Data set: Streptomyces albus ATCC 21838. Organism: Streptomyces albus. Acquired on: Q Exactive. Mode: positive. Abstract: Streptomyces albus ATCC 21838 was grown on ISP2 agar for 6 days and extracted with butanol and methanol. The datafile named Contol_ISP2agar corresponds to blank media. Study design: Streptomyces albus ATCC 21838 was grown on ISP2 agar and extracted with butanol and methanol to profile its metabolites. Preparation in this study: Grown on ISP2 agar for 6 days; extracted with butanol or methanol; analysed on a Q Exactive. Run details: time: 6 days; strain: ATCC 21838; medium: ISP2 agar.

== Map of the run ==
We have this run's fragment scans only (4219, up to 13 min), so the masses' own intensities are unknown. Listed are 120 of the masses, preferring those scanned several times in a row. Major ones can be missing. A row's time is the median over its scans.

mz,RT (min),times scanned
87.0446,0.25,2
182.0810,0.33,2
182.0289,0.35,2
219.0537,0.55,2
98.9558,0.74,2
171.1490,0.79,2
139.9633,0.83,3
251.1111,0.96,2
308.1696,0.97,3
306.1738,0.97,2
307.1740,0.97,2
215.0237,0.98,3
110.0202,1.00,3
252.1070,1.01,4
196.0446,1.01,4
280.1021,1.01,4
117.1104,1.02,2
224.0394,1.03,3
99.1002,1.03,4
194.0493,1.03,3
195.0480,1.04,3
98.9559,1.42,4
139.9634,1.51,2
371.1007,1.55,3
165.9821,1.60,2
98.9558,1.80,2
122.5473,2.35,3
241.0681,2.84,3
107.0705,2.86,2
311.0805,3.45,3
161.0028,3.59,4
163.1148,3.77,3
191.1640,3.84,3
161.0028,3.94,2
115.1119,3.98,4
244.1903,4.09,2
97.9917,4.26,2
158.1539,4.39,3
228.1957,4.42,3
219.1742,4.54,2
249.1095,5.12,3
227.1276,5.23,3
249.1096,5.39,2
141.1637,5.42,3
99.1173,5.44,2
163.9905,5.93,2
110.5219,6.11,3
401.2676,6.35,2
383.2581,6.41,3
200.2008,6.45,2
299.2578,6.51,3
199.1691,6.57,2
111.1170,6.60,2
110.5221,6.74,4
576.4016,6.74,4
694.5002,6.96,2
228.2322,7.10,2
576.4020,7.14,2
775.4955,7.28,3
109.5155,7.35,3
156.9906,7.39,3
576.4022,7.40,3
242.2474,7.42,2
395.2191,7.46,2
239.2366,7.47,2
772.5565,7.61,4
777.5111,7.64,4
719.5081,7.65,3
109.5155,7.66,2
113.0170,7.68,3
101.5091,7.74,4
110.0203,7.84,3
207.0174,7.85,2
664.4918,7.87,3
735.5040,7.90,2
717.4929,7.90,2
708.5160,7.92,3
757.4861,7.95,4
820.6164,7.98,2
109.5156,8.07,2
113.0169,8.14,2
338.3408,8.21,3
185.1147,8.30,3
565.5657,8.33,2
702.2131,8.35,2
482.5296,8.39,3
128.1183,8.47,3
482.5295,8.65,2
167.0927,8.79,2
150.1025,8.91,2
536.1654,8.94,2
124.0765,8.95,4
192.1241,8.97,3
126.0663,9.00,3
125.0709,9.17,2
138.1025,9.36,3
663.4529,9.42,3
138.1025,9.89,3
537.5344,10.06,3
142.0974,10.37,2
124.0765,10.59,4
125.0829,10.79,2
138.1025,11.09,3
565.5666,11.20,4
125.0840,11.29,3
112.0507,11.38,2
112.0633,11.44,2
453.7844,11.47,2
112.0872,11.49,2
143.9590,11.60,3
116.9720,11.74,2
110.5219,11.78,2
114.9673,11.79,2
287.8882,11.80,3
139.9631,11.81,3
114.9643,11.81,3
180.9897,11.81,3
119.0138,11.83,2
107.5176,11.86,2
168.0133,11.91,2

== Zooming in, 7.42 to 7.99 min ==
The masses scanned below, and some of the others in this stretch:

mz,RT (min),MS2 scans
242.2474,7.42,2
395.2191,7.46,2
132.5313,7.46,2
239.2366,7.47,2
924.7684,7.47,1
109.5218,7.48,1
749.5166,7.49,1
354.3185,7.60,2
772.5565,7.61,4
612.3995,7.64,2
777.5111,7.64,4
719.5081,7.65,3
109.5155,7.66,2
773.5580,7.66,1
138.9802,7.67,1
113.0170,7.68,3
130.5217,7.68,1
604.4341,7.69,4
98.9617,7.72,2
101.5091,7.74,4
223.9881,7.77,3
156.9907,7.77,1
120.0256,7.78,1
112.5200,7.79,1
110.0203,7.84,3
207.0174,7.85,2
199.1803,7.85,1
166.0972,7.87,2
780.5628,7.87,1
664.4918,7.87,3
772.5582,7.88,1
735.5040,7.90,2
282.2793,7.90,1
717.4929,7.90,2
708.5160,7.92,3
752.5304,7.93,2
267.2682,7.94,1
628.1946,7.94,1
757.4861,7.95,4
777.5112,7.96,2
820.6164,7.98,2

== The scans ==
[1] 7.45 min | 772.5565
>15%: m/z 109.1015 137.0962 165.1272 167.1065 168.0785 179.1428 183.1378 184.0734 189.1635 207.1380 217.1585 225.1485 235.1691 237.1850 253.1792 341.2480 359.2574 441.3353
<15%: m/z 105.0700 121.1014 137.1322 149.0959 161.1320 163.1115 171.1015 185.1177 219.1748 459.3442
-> Low-mass fragments fit 137.1322 C10H17+, 137.0962 C9H13O+, 121.1014 C9H13+, 109.1015 C8H13+, 105.0700 C8H9+.

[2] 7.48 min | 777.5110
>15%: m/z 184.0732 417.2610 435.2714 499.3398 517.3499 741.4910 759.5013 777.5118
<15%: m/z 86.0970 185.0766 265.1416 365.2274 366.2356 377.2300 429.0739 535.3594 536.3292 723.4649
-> Losses from the precursor: H2O to 759.5013, 2 H2O to 741.4910.

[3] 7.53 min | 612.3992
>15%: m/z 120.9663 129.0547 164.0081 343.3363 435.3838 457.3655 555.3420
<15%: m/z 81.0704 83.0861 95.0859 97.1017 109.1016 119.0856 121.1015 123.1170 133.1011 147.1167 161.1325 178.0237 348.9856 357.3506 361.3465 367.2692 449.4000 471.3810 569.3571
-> The ion is C31H60NNaO7P+. Likely class: Glycerophospholipids.

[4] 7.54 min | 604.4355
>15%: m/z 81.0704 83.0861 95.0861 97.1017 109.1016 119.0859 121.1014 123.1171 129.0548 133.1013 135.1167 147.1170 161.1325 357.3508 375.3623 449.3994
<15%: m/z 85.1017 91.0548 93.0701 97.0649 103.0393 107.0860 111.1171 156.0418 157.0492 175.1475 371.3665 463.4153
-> Tentative composition C32H63NO7P+. Likely class: Glycerophospholipids.

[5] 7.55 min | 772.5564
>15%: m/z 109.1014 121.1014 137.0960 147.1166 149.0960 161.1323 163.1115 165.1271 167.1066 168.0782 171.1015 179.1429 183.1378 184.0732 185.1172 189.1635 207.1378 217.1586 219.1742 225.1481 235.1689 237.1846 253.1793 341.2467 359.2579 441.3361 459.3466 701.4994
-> Low-mass fragments fit 161.1323 C12H17+, 147.1166 C11H15+, 121.1014 C9H13+, 109.1014 C8H13+.

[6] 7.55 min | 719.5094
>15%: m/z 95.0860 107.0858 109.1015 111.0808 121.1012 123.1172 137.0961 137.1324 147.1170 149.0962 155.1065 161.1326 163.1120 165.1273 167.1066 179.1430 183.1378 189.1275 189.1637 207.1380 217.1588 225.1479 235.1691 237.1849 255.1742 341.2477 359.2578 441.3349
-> The ion is C42H71O9+. Likely class: Prenol lipids.

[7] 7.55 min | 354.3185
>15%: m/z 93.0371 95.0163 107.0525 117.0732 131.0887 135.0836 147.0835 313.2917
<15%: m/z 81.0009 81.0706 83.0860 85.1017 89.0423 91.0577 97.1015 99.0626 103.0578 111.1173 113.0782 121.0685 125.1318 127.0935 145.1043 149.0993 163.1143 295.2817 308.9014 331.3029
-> Low-mass fragments fit 111.1173 C8H15+, 97.1015 C7H13+, 85.1017 C6H13+, 83.0860 C6H11+.

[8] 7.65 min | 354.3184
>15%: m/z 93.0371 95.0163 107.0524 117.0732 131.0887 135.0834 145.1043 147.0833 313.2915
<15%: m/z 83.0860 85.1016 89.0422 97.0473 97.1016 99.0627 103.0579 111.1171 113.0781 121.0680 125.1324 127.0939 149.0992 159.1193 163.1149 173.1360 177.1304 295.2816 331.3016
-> Low-mass fragments fit 111.1171 C8H15+, 97.1016 C7H13+, 85.1016 C6H13+, 83.0860 C6H11+.

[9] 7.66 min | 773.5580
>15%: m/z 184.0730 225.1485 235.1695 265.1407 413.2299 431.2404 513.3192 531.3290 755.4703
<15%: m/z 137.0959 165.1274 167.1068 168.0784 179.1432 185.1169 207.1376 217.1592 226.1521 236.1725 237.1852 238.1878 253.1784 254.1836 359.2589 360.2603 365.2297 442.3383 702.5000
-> The ion is C42H78NO11+. The selected precursor is its M+1 isotope peak.

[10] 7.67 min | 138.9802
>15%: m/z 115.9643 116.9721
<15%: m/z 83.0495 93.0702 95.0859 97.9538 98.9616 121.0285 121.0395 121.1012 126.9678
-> Reads as nickel adduct ion (NiC4H5N2+).

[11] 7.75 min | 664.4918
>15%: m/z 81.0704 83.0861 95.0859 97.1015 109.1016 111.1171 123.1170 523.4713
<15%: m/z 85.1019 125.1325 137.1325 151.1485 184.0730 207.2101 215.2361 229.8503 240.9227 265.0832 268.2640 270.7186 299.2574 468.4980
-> Peaks explained: 523.4713 C33H63O4+, 95.0859 C7H11+, 81.0704 C6H9+. PE 30:0, C35H70NO8P, [M+H]+; phosphatidylethanolamine by its class-specific fragments. Sum composition; the individual chains are not resolved.

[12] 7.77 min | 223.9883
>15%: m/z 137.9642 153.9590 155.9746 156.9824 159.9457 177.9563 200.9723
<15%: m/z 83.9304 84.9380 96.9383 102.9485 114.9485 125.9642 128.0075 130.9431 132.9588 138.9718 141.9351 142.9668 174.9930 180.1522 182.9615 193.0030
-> Likely inorganic or metal-containing ion.

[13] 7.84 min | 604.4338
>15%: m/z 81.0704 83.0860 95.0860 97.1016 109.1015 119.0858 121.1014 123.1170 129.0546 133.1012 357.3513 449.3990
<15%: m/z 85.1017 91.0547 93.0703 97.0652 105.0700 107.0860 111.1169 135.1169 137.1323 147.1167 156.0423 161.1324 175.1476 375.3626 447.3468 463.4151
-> Tentative composition C32H63NO7P+. Likely class: Glycerophospholipids.

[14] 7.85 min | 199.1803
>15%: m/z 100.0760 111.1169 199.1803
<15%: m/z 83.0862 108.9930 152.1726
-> Tentative composition C11H23N2O+. Another ion of the same compound would help confirm this.

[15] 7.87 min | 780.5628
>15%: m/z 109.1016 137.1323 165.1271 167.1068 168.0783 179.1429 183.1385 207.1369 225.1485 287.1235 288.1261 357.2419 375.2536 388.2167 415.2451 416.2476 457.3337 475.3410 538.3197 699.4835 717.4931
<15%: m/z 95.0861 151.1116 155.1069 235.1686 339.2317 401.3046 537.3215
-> Tentative composition C44H78NO10+. Likely class: Prenol lipids.

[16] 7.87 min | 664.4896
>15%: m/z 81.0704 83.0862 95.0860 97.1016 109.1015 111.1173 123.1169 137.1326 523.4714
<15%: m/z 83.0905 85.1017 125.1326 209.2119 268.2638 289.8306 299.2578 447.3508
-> Peaks explained: 523.4714 C33H63O4+, 95.0860 C7H11+, 81.0704 C6H9+. Level 3: PE 30:0 | C35H70NO8P | [M+H]+. Sum composition; the individual chains are not resolved.

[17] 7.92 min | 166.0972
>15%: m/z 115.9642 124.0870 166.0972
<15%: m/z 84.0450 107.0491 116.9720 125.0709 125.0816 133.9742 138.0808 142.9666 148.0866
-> Likely formula C8H11N3O ([M+H]+, ion C8H12N3O+).

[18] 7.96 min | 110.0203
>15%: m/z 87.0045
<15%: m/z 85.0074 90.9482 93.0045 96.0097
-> Likely inorganic or metal-containing ion. This scan alone may not settle the call.

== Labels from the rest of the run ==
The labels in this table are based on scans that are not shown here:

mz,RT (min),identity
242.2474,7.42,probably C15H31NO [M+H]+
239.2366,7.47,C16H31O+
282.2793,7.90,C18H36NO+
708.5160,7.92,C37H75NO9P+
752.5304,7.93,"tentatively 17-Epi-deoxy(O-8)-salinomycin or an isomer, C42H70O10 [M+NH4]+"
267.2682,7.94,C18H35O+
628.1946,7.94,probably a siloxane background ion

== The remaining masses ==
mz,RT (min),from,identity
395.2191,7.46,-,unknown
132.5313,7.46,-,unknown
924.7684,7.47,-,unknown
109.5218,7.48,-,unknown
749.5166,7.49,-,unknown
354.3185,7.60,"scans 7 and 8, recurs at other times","unknown (perhaps background, or a peak's tail)"
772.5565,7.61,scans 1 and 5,unknown
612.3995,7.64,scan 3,C31H60NNaO7P+
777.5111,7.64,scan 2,unknown
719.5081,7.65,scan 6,C42H71O9+
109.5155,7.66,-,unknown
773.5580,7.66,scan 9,perhaps an isotope peak of C42H78NO11+
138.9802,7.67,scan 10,probably a nickel adduct ion
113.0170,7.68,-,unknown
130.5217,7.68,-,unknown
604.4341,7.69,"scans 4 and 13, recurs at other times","tentatively C32H63NO7P+ (perhaps background, or a peak's tail)"
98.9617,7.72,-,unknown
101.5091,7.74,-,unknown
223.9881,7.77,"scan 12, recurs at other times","probably an inorganic or metal-containing ion (perhaps background, or a peak's tail)"
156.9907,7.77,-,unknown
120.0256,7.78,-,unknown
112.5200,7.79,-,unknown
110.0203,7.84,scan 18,probably an inorganic or metal-containing ion
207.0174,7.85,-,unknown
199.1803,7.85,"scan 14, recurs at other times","tentatively C11H23N2O+ (perhaps background, or a peak's tail)"
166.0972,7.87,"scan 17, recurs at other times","probably C8H11N3O [M+H]+ (perhaps background, or a peak's tail)"
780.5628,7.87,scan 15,tentatively C44H78NO10+
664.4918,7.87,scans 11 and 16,"PE 30:0, C35H70NO8P [M+H]+"
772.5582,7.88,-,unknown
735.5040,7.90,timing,probably [M+H]+ of the molecule that gives 752.5304 (tentatively 17-Epi-deoxy(O-8)-salinomycin or an isomer)
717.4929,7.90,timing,probably [M+H-H2O]+ of the molecule that gives 752.5304 (tentatively 17-Epi-deoxy(O-8)-salinomycin or an isomer)
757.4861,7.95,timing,probably [M+Na]+ of the molecule that gives 752.5304 (tentatively 17-Epi-deoxy(O-8)-salinomycin or an isomer)
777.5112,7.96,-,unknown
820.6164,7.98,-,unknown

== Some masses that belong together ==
- At 7.93 min, 4 masses probably come from one molecule, tentatively 17-Epi-deoxy(O-8)-salinomycin or an isomer (C42H70O10): 752.5304 [M+NH4]+, 735.5040 [M+H]+, 757.4861 [M+Na]+ and 717.4929 [M+H-H2O]+.